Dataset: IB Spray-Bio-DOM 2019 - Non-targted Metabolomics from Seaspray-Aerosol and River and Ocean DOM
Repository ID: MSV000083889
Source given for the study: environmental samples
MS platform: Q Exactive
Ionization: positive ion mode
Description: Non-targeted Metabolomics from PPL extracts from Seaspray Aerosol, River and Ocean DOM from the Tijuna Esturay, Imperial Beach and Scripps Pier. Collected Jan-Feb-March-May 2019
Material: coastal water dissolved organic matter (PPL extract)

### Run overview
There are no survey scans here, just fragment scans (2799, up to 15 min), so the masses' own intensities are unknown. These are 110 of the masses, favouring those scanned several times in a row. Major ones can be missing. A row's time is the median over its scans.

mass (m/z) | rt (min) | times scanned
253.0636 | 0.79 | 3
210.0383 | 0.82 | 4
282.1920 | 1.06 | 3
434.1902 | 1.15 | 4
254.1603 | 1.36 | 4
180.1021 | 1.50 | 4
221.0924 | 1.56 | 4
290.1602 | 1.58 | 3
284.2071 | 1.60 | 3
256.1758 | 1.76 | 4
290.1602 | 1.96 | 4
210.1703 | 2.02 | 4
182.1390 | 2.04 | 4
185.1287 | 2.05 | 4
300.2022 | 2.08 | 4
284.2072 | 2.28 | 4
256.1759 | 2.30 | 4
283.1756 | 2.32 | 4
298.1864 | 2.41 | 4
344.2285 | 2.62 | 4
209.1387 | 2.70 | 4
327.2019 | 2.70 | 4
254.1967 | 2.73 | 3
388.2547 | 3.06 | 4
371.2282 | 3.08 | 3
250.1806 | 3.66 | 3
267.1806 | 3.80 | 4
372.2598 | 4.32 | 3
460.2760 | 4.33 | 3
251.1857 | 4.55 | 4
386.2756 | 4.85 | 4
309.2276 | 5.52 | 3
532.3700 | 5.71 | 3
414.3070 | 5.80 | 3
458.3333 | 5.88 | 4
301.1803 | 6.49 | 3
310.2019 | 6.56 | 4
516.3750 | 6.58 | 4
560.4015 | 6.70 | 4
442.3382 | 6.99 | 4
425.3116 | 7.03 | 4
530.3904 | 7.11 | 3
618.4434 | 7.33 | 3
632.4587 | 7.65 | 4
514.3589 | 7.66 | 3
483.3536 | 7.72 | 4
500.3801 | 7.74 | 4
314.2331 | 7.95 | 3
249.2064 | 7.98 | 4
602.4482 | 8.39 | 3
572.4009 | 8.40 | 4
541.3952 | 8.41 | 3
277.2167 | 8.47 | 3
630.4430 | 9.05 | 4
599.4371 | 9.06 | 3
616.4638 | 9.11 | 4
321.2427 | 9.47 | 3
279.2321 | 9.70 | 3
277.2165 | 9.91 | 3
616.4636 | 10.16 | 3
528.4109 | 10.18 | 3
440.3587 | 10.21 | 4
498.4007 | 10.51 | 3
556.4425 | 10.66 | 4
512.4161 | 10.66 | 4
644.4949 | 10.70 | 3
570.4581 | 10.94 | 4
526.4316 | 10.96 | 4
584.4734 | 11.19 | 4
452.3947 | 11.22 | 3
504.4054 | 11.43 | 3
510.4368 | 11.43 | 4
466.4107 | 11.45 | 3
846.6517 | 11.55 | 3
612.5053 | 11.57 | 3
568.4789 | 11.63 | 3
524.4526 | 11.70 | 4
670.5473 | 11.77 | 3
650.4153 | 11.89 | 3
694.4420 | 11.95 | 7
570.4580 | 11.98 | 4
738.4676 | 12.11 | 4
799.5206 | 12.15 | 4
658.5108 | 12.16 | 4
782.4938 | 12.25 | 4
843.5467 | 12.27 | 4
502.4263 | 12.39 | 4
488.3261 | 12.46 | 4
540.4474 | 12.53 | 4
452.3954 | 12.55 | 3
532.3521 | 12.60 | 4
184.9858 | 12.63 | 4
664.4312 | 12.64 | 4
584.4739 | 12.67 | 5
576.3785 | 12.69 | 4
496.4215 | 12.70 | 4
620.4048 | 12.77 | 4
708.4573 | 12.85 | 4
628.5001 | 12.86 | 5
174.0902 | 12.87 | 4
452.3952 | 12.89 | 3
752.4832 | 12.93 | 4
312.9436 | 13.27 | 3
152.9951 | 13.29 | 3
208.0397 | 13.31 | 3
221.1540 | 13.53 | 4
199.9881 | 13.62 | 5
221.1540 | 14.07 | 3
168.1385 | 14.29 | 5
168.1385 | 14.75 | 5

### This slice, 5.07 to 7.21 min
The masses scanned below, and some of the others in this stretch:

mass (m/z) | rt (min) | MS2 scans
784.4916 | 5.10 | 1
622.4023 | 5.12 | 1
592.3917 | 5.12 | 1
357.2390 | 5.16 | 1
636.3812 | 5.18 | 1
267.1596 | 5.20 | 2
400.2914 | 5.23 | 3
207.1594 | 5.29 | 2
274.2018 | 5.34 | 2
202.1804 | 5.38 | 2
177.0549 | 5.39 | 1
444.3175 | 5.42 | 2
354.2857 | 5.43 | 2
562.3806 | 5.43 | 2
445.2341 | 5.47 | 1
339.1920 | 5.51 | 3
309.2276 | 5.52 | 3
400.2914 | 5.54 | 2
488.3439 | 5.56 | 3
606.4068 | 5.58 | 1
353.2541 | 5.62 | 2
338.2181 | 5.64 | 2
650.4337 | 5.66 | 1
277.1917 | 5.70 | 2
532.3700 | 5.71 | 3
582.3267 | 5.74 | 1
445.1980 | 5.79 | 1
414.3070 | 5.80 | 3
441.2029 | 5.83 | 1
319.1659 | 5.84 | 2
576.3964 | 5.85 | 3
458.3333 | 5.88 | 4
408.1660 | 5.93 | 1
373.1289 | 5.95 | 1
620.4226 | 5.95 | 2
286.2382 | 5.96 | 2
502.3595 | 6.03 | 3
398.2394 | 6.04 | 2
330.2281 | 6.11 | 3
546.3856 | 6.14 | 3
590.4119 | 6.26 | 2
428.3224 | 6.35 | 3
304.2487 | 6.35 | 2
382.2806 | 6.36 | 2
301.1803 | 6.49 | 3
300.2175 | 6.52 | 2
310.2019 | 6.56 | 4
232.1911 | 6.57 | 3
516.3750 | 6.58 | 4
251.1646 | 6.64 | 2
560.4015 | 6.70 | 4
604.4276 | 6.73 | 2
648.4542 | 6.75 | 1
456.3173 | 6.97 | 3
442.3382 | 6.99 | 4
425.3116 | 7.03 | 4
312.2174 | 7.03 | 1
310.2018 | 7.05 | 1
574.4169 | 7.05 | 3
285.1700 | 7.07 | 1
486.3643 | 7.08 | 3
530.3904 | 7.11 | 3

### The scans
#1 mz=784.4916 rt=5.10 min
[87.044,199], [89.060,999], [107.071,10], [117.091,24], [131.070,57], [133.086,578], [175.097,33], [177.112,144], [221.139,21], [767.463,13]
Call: [M+NH4]+ of C34H70O18, probably HO-PEG17-OH, OCCOCCOCCOCCOCCOCCOCCOCCOCCOCCOCCOCCOCCOCCOCCOCCOCCO. Estimated probability 0.87.
Assigned peaks:
  177.112: C8H17O4+
  131.070: C6H11O3+
  89.060: C4H9O2+
  87.044: C4H7O2+
Ranked candidates for C34H70O18 [M+NH4]+:
  HO-PEG17-OH, OCCOCCOCCOCCOCCOCCOCCOCCOCCOCCOCCOCCOCCOCCOCCOCCOCCO (0.87)
  not listed (0.13)

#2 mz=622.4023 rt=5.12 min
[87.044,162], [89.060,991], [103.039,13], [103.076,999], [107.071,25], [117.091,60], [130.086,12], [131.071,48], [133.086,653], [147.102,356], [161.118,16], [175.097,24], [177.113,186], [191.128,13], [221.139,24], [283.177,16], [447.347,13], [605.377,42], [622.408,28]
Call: Tentatively COCCOCCOCCOCCOCCOCCOCCOCCOCCOCCOCCOCCOCCO (C27H56O14, [M+NH4]+). Estimated probability 0.65. Class: Organooxygen compounds.
Assigned peaks:
  622.408: C27H60NO14+ precursor
  177.113: C8H17O4+
  147.102: C7H15O3+
  131.071: C6H11O3+
  117.091: C6H13O2+
  103.076: C5H11O2+
  89.060: C4H9O2+
  87.044: C4H7O2+
Ranked candidates for C27H56O14 [M+NH4]+:
  COCCOCCOCCOCCOCCOCCOCCOCCOCCOCCOCCOCCOCCO (0.65)
  not listed (0.35)

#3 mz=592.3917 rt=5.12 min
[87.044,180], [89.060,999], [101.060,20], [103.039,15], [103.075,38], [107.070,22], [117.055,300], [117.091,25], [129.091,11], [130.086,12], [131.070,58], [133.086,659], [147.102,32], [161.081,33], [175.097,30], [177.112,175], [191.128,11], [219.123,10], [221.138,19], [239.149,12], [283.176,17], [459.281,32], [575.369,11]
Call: Tentatively OCCOCCOCCOCCOCCOCCCCOCCOCCOCCOCCOCCOCCO or a related isomer (C26H54O13, [M+NH4]+). Estimated probability 0.51.
Assigned peaks:
  177.112: C8H17O4+
  131.070: C6H11O3+
  117.055: C5H9O3+
  89.060: C4H9O2+
  87.044: C4H7O2+

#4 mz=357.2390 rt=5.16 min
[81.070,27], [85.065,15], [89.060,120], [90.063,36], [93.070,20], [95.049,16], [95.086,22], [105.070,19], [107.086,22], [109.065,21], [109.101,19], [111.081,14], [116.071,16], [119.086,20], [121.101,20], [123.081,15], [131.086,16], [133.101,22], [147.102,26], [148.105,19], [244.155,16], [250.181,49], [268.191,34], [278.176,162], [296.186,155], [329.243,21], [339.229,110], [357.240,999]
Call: Best ion formula, uncertain: C18H33N2O5+. The call may need more than this one scan. Estimated probability 0.73.
Assigned peaks:
  357.240: C18H33N2O5+ precursor
  329.243: C17H33N2O4+ (CO lost)
  296.186: C16H26NO4+ (C2H7NO lost)
  278.176: C16H24NO3+
  268.191: C15H26NO3+ (C3H7NO2 lost)
  250.181: C15H24NO2+ (C3H9NO3 lost)
  244.155: C12H22NO4+ (C6H11NO lost)
  147.102: C7H15O3+
  131.086: C10H11+
  123.081: C8H11O+
  121.101: C9H13+
  119.086: C9H11+
  116.071: C5H10NO2+
  111.081: C7H11O+
  109.101: C8H13+
  109.065: C7H9O+
  107.086: C8H11+
  105.070: C8H9+
  95.086: C7H11+
  95.049: C6H7O+
  93.070: C7H9+
  85.065: C5H9O+
  81.070: C6H9+

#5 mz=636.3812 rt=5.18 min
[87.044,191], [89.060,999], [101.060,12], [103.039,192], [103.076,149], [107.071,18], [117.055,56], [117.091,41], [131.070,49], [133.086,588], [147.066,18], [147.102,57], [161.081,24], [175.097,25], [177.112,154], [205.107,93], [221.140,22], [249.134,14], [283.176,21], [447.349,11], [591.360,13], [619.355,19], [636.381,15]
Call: Likely formula C27H54O15 ([M+NH4]+, ion C27H58NO15+). Estimated probability 0.97.
Assigned peaks:
  636.381: C27H58NO15+ precursor
  205.107: C9H17O5+
  177.112: C8H17O4+
  147.102: C7H15O3+
  131.070: C6H11O3+
  117.091: C6H13O2+
  117.055: C5H9O3+
  103.076: C5H11O2+
  103.039: C4H7O3+
  89.060: C4H9O2+
  87.044: C4H7O2+
Ranked candidates for C27H54O15 [M+NH4]+:
  O=C(O)CCOCCOCCOCCOCCOCCOCCOCCOCCOCCOCCOCCOCCO (0.18)
  COC(=O)COCCOCCOCCOCCOCCOCCOCCOCCOCCOCCOCCOCCO (0.13)
  O=COCCOCCOCCOCCOCCOCCOCCOCCOCCOCCOCCOCCOCCO (in silico) (0.05)
  not listed (0.64)

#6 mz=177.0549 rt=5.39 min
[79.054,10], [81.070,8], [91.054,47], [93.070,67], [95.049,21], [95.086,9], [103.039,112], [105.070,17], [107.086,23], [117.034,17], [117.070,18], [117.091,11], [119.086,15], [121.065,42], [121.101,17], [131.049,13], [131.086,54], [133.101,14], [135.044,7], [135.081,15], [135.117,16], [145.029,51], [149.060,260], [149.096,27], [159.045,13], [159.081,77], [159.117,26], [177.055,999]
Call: Composition C10H9O3+; not identified further. Estimated probability 1.00.
Assigned peaks:
  177.055: C10H9O3+ precursor
  159.045: C10H7O2+ (H2O lost)
  149.060: C9H9O2+ (CO lost)
  145.029: C9H5O2+ (CH4O lost)
  131.049: C9H7O+ (CH2O2 lost)
  121.065: C8H9O+ (C2O2 lost)
  117.034: C8H5O+ (C2H4O2 lost)
  105.070: C8H9+ (C2O3 lost)
  95.049: C6H7O+ (C4H2O2 lost)
  93.070: C7H9+ (C3O3 lost)
  91.054: C7H7+ (C3H2O3 lost)

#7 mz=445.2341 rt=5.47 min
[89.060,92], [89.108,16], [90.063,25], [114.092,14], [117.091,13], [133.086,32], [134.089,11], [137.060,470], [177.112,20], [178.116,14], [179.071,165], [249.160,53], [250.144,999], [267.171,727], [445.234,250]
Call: Likely formula C24H32N2O6 ([M+H]+, ion C24H33N2O6+). Estimated probability 0.98.
Assigned peaks:
  445.234: C24H33N2O6+ precursor
  267.171: C14H23N2O3+ (C10H10O3 lost)
  250.144: C14H20NO3+ (C10H13NO3 lost)
  249.160: C14H21N2O2+ (C10H12O4 lost)
  179.071: C10H11O3+
  137.060: C8H9O2+
Ranked candidates for C24H32N2O6 [M+H]+:
  JBIR-94, COc1cc(CCC(=O)NCCCCNC(=O)CCc2ccc(O)c(OC)c2)ccc1O (0.50)
  COc1ccc(CCC(=O)NCCCCNC(=O)CCc2ccc(OC)c(O)c2)cc1O (in silico) (0.05)
  not listed (0.45)

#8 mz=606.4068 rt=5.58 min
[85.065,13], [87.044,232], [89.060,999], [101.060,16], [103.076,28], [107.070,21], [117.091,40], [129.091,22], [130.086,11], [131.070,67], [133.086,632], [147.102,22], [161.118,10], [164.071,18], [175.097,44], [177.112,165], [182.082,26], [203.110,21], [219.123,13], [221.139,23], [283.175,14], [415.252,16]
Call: Likely formula C27H56O13 ([M+NH4]+, ion C27H60NO13+). Estimated probability 0.99.
Assigned peaks:
  177.112: C8H17O4+
  175.097: C8H15O4+
  131.070: C6H11O3+
  117.091: C6H13O2+
  89.060: C4H9O2+
  87.044: C4H7O2+

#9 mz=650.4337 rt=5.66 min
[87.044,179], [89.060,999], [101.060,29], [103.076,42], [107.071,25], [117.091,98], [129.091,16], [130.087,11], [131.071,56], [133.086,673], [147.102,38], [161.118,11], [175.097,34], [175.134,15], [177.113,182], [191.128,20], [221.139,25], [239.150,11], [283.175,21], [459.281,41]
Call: Likely formula C29H60O14 ([M+NH4]+, ion C29H64NO14+). Estimated probability 0.92.
Assigned peaks:
  459.281: C20H43O11+ (C9H21NO3 lost)
  177.113: C8H17O4+
  131.071: C6H11O3+
  117.091: C6H13O2+
  103.076: C5H11O2+
  89.060: C4H9O2+
  87.044: C4H7O2+

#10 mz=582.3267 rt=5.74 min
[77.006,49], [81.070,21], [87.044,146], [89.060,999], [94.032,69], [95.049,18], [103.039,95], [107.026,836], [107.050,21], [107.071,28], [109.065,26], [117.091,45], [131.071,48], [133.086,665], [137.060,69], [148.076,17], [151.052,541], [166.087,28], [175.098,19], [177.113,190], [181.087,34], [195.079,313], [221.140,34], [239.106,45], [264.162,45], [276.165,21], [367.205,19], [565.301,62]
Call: Likely formula C24H49ClO12 ([M+NH4]+, ion C24H53ClNO12+). Estimated probability 0.94.
Assigned peaks:
  239.106: C10H20ClO4+
  195.079: C8H16ClO3+
  177.113: C8H17O4+
  151.052: C6H12ClO2+
  137.060: C8H9O2+
  131.071: C6H11O3+
  117.091: C6H13O2+
  107.026: C4H8ClO+
  103.039: C4H7O3+
  89.060: C4H9O2+
  87.044: C4H7O2+
Ranked candidates for C24H49ClO12 [M+NH4]+:
  OCCOCCOCCOCCOCCOCCOCCOCCOCCOCCOCCOCCCl (0.47)
  not listed (0.53)

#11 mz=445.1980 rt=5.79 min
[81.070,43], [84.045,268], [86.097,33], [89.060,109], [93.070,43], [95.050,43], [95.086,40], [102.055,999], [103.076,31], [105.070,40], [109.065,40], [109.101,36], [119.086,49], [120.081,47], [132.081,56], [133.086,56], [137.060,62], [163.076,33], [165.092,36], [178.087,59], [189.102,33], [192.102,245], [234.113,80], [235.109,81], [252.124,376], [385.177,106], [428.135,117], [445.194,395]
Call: Tentatively COc1ccc(CCCNC(CC(=O)O)C(=O)NC(Cc2ccccc2)C(=O)O)cc1O or a related isomer (C23H28N2O7, [M+H]+). Estimated probability 0.65. Class: Carboxylic acids and derivatives.
Assigned peaks:
  445.194: C23H29N2O7+ precursor
  385.177: C21H25N2O5+ (C2H4O2 lost)
  252.124: C13H18NO4+ (C10H11NO3 lost)
  235.109: C12H15N2O3+
  234.113: C13H16NO3+
  192.102: C11H14NO2+
  178.087: C10H12NO2+
  137.060: C8H9O2+
  132.081: C9H10N+
  120.081: C8H10N+
  119.086: C9H11+
  109.065: C7H9O+
  105.070: C8H9+
  102.055: C4H8NO2+
  95.086: C7H11+
  95.050: C6H7O+
  93.070: C7H9+
  89.060: C4H9O2+
  84.045: C4H6NO+
  81.070: C6H9+

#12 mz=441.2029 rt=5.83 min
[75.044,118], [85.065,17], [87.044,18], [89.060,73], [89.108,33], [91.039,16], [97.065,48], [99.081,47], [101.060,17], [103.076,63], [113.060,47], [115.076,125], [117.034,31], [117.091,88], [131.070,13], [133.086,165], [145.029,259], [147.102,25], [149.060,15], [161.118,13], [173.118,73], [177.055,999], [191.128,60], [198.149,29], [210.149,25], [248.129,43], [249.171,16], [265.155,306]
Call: [M+H]+ of C24H28N2O6, probably Diferuloyl putrescine, COc1cc(C=CC(=O)NCCCCNC(=O)C=Cc2ccc(O)c(OC)c2)ccc1O. Estimated probability 0.76. Class: Cinnamic acids and derivatives.
Assigned peaks:
  265.155: C14H21N2O3+ (C10H8O3 lost)
  248.129: C14H18NO3+ (C10H11NO3 lost)
  191.128: C9H19O4+
  177.055: C10H9O3+ feruloyl acylium
  173.118: C9H17O3+
  145.029: C9H5O2+
  117.091: C6H13O2+
  115.076: C6H11O2+
  113.060: C6H9O2+
  103.076: C5H11O2+
  99.081: C6H11O+
  97.065: C6H9O+
  75.044: C3H7O2+
Ranked candidates for C24H28N2O6 [M+H]+:
  Diferuloyl putrescine, COc1cc(C=CC(=O)NCCCCNC(=O)C=Cc2ccc(O)c(OC)c2)ccc1O (0.76)
  not listed (0.24)

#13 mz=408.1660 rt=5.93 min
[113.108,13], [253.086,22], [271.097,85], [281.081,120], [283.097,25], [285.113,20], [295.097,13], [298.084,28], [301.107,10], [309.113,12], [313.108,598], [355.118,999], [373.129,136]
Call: Likely formula C20H22O8 ([M+NH4]+, ion C20H26NO8+). Estimated probability 0.98.
Assigned peaks:
  373.129: C20H21O7+ (H2O + NH3 lost)
  355.118: C20H19O6+ (2 H2O + NH3 lost)
  313.108: C18H17O5+
  281.081: C17H13O4+
  271.097: C16H15O4+ (C4H11NO4 lost)
Ranked candidates for C20H22O8 [M+NH4]+:
  COc1cc(CCC(=O)O)cc(-c2cc(CCC(=O)O)cc(OC)c2O)c1O (0.19)
  not listed (0.81)

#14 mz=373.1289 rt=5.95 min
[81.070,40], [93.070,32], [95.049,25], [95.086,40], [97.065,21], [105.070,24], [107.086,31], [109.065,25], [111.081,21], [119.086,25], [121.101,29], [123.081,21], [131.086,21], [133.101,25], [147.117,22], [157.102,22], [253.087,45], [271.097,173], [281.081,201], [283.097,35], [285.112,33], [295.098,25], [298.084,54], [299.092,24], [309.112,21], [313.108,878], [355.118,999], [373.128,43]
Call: Elutes with scan 13, and the two masses fit one molecule, C20H22O8, as [M+NH4]+ there and [M+H-H2O]+ here. That would make the ion C20H21O7+.
Assigned peaks:
  373.128: C20H21O7+ precursor
  355.118: C20H19O6+ (H2O lost)
  313.108: C18H17O5+ (C2H4O2 lost)
  281.081: C17H13O4+ (C3H8O3 lost)
  271.097: C16H15O4+ (C4H6O3 lost)
  253.087: C16H13O3+ (C4H8O4 lost)
  95.086: C7H11+

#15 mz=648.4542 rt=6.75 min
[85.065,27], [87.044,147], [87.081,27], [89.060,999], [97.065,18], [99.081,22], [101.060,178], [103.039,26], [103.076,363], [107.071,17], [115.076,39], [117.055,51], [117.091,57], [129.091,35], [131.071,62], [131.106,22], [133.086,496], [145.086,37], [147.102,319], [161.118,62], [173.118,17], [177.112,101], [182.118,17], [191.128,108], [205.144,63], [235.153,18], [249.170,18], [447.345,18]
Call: Likely formula C30H62O13 ([M+NH4]+, ion C30H66NO13+). Estimated probability 0.88. Class: Organooxygen compounds.
Assigned peaks:
  205.144: C10H21O4+
  191.128: C9H19O4+
  177.112: C8H17O4+
  161.118: C8H17O3+
  147.102: C7H15O3+
  131.071: C6H11O3+
  117.091: C6H13O2+
  117.055: C5H9O3+
  103.076: C5H11O2+
  101.060: C5H9O2+
  89.060: C4H9O2+
  87.044: C4H7O2+

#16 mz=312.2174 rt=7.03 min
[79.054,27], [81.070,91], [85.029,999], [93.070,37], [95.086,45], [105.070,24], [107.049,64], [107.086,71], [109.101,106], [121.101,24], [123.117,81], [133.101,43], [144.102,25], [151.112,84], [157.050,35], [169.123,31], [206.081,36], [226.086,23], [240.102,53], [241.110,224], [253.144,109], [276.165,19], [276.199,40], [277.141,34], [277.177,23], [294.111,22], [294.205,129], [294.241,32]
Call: Fragments are those of a acylcarnitine. Mass fits CAR 10:2, C17H29NO4, as [M+H]+.
Assigned peaks:
  253.144: C14H21O4+ (C3H9N lost)
  151.112: C10H15O+ (C7H15NO3 lost)
  123.117: C9H15+ (C8H15NO4 lost)
  109.101: C8H13+
  107.086: C8H11+
  107.049: C7H7O+
  95.086: C7H11+
  85.029: C4H5O2+
  81.070: C6H9+

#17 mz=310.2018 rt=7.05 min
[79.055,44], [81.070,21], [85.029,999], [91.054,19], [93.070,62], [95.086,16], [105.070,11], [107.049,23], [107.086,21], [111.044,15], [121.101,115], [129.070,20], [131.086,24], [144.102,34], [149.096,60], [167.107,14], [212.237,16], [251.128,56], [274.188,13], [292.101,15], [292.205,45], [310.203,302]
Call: Lipid: CAR 10:3 (C17H27NO4, [M+H]+). Double-bond position and branching are not determined.
Assigned peaks:
  310.203: C17H28NO4+ precursor
  251.128: C14H19O4+ (C3H9N lost)
  149.096: C10H13O+ (C7H15NO3 lost)
  121.101: C9H13+ (C8H15NO4 lost)
  93.070: C7H9+
  85.029: C4H5O2+
  79.055: C6H7+

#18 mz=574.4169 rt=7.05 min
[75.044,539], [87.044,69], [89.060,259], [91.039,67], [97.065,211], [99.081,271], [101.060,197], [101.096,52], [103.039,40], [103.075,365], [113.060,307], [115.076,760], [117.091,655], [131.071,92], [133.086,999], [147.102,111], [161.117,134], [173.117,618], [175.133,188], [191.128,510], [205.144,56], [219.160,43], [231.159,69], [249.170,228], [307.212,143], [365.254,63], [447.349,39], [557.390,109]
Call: Likely formula C27H56O11 ([M+NH4]+, ion C27H60NO11+). Estimated probability 0.96.
Assigned peaks:
  557.390: C27H57O11+ (NH3 lost)
  307.212: C15H31O6+
  249.170: C12H25O5+
  231.159: C12H23O4+
  219.160: C11H23O4+
  205.144: C10H21O4+
  191.128: C9H19O4+
  175.133: C9H19O3+
  173.117: C9H17O3+
  161.117: C8H17O3+
  147.102: C7H15O3+
  131.071: C6H11O3+
  117.091: C6H13O2+
  115.076: C6H11O2+
  113.060: C6H9O2+
  103.075: C5H11O2+
  103.039: C4H7O3+
  101.096: C6H13O+
  101.060: C5H9O2+
  99.081: C6H11O+
  97.065: C6H9O+
  91.039: C3H7O3+
  89.060: C4H9O2+
  87.044: C4H7O2+
  75.044: C3H7O2+

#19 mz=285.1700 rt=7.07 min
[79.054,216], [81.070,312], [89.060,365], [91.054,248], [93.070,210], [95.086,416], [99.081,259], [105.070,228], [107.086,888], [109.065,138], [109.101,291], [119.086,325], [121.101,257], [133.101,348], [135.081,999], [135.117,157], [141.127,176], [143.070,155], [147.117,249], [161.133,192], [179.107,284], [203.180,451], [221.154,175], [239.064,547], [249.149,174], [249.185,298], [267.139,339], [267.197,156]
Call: Likely formula C15H24O5 ([M+H]+, ion C15H25O5+). Estimated probability 0.97.
Assigned peaks:
  249.149: C15H21O3+ (2 H2O lost)
  221.154: C14H21O2+ (CH2O2 + H2O lost)
  179.107: C11H15O2+ (C4H10O3 lost)
  161.133: C12H17+ (C3H8O5 lost)
  147.117: C11H15+ (C4H10O5 lost)
  143.070: C7H11O3+ (C8H14O2 lost)
  141.127: C9H17O+ (C6H8O4 lost)
  135.117: C10H15+ (C5H10O5 lost)
  135.081: C9H11O+ (C6H14O4 lost)
  121.101: C9H13+ (C6H12O5 lost)
  119.086: C9H11+ (C6H14O5 lost)
  109.101: C8H13+ (C7H12O5 lost)
  109.065: C7H9O+ (C8H16O4 lost)
  107.086: C8H11+ (C7H14O5 lost)
  105.070: C8H9+ (C7H16O5 lost)
  99.081: C6H11O+ (C9H14O4 lost)
  95.086: C7H11+ (C8H14O5 lost)
  93.070: C7H9+ (C8H16O5 lost)
  91.054: C7H7+ (C8H18O5 lost)
  89.060: C4H9O2+ (C11H16O3 lost)
  81.070: C6H9+
  79.054: C6H7+
Ranked candidates for C15H24O5 [M+H]+:
  Dihydroartemisinin, CC1CCC2C(C)C(O)OC3OC4(C)CCC1C32OO4 (0.14)
  not listed (0.86)

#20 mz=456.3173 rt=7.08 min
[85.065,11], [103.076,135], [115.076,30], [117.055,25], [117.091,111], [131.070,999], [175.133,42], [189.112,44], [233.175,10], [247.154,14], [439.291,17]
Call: Likely formula C21H42O9 ([M+NH4]+, ion C21H46NO9+). Estimated probability 0.99.
Assigned peaks:
  189.112: C9H17O4+
  175.133: C9H19O3+
  131.070: C6H11O3+
  117.091: C6H13O2+
  103.076: C5H11O2+
Ranked candidates for C21H42O9 [M+NH4]+:
  CC(O)COC(C)COC(C)COC(C)COC(C)COC(C)COC(C)C(=O)O (in silico) (0.19)
  CC(O)COC(C)COC(C)COC(C)COC(C)COC(C)COCCC(=O)O (0.08)
  not listed (0.73)

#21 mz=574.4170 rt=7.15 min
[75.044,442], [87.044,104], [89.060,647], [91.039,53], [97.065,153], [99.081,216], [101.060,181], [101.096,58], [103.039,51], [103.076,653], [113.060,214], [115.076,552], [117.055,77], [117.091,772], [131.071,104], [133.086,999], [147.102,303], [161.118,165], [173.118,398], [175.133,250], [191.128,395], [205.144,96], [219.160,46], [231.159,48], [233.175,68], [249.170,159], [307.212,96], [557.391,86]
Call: Likely formula C27H56O11 ([M+NH4]+, ion C27H60NO11+). Estimated probability 0.96. Class: Organooxygen compounds.
Assigned peaks:
  557.391: C27H57O11+ (NH3 lost)
  307.212: C15H31O6+
  249.170: C12H25O5+
  233.175: C12H25O4+
  231.159: C12H23O4+
  219.160: C11H23O4+
  205.144: C10H21O4+
  191.128: C9H19O4+
  175.133: C9H19O3+
  173.118: C9H17O3+
  161.118: C8H17O3+
  147.102: C7H15O3+
  131.071: C6H11O3+
  117.091: C6H13O2+
  117.055: C5H9O3+
  115.076: C6H11O2+
  113.060: C6H9O2+
  103.076: C5H11O2+
  103.039: C4H7O3+
  101.096: C6H13O+
  101.060: C5H9O2+
  99.081: C6H11O+
  97.065: C6H9O+
  91.039: C3H7O3+
  89.060: C4H9O2+
  87.044: C4H7O2+
  75.044: C3H7O2+

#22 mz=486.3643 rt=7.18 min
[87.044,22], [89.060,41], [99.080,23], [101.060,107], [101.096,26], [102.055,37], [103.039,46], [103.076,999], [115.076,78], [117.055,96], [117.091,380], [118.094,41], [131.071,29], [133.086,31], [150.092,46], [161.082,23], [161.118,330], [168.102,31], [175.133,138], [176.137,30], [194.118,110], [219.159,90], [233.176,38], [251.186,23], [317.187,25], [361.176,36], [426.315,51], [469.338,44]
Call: Likely formula C23H48O9 ([M+NH4]+, ion C23H52NO9+). Estimated probability 0.96.
Assigned peaks:
  469.338: C23H49O9+ (NH3 lost)
  219.159: C11H23O4+
  194.118: C11H16NO2+
  175.133: C9H19O3+
  161.118: C8H17O3+
  150.092: C9H12NO+
  117.091: C6H13O2+
  117.055: C5H9O3+
  115.076: C6H11O2+
  103.076: C5H11O2+
  103.039: C4H7O3+
  101.060: C5H9O2+
  89.060: C4H9O2+

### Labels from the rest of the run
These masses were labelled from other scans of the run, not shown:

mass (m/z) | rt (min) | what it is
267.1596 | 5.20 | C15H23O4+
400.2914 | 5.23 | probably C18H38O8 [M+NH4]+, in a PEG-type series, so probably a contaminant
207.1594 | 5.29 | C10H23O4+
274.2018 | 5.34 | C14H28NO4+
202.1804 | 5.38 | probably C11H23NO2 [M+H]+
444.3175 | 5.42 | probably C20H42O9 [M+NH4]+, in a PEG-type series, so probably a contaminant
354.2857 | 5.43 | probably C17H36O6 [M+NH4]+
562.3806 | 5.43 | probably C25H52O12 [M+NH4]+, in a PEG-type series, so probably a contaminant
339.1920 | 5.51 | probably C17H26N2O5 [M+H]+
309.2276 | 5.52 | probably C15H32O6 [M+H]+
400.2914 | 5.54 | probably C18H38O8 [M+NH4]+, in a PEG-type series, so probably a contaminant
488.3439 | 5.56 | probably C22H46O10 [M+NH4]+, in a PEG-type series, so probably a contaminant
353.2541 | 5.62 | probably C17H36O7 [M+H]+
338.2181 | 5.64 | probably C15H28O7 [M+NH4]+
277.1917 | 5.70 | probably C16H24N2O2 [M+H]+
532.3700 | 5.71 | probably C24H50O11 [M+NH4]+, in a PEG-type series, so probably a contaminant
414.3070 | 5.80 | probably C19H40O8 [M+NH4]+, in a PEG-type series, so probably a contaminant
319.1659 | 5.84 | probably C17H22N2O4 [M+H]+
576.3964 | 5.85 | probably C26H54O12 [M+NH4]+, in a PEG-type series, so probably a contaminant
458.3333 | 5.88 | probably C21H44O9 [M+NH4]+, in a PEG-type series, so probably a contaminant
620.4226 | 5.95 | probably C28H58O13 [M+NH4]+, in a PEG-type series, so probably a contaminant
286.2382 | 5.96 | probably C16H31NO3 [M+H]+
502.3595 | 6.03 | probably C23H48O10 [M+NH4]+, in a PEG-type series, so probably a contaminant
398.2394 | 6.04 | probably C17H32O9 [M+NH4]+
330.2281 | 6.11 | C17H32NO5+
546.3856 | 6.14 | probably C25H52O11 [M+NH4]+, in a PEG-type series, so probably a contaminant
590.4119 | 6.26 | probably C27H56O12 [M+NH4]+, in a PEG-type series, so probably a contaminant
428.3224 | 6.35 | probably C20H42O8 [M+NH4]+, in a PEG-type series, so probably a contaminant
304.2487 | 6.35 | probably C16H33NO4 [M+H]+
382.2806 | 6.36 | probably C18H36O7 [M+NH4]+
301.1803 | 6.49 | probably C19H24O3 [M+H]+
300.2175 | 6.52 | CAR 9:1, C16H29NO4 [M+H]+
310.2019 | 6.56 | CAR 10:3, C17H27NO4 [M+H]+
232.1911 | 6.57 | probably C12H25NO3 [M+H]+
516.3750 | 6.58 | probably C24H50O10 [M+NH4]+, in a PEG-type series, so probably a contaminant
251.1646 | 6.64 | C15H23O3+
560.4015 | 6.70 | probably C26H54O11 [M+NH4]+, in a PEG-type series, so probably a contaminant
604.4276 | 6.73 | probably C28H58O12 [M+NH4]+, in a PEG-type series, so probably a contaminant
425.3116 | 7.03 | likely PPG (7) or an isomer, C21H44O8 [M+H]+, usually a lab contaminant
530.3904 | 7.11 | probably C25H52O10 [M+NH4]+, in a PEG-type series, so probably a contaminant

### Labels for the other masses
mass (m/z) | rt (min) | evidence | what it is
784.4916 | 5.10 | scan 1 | likely HO-PEG17-OH, C34H70O18 [M+NH4]+, usually a lab contaminant
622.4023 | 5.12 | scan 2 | tentatively COCCOCCOCCOCCOCCOCCOCCOCCOCCOCCOCCOCCOCCO, C27H56O14 [M+NH4]+, usually a lab contaminant
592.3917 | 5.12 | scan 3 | tentatively OCCOCCOCCOCCOCCOCCCCOCCOCCOCCOCCOCCOCCO or an isomer, C26H54O13 [M+NH4]+, usually a lab contaminant
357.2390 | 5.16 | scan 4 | tentatively C18H33N2O5+
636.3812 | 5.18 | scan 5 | probably C27H54O15 [M+NH4]+
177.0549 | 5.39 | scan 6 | C10H9O3+
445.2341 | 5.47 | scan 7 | probably C24H32N2O6 [M+H]+
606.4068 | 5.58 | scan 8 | probably C27H56O13 [M+NH4]+, in a PEG-type series, so probably a contaminant
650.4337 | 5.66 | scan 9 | probably C29H60O14 [M+NH4]+, in a PEG-type series, so probably a contaminant
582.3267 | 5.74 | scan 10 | probably C24H49ClO12 [M+NH4]+
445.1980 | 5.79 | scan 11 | tentatively COc1ccc(CCCNC(CC(=O)O)C(=O)NC(Cc2ccccc2)C(=O)O)cc1O or an isomer, C23H28N2O7 [M+H]+
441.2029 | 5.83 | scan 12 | likely Diferuloyl putrescine, C24H28N2O6 [M+H]+
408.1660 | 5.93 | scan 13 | probably C20H22O8 [M+NH4]+
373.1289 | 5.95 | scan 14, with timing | probably [M+H-H2O]+ of the molecule that gives 408.1660 (C20H22O8)
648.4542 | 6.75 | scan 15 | probably C30H62O13 [M+NH4]+, in a PEG-type series, so probably a contaminant
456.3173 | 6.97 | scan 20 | probably C21H42O9 [M+NH4]+
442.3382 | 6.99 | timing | probably [M+NH4]+ of the molecule that gives 425.3116 (likely PPG (7) or an isomer), usually a lab contaminant
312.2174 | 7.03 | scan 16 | CAR 10:2, C17H29NO4 [M+H]+
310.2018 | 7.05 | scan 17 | CAR 10:3, C17H27NO4 [M+H]+
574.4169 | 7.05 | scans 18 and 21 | probably C27H56O11 [M+NH4]+, in a PEG-type series, so probably a contaminant
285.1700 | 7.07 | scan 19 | probably C15H24O5 [M+H]+
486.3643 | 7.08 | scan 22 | probably C23H48O9 [M+NH4]+, in a PEG-type series, so probably a contaminant

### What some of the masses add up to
- At 5.93 min, 2 masses probably come from one molecule, C20H22O8: 408.1660 [M+NH4]+ and 373.1289 [M+H-H2O]+.
- At 7.03 min, 2 masses probably come from one molecule, likely PPG (7) or an isomer (C21H44O8), usually a lab contaminant: 425.3116 [M+H]+ and 442.3382 [M+NH4]+.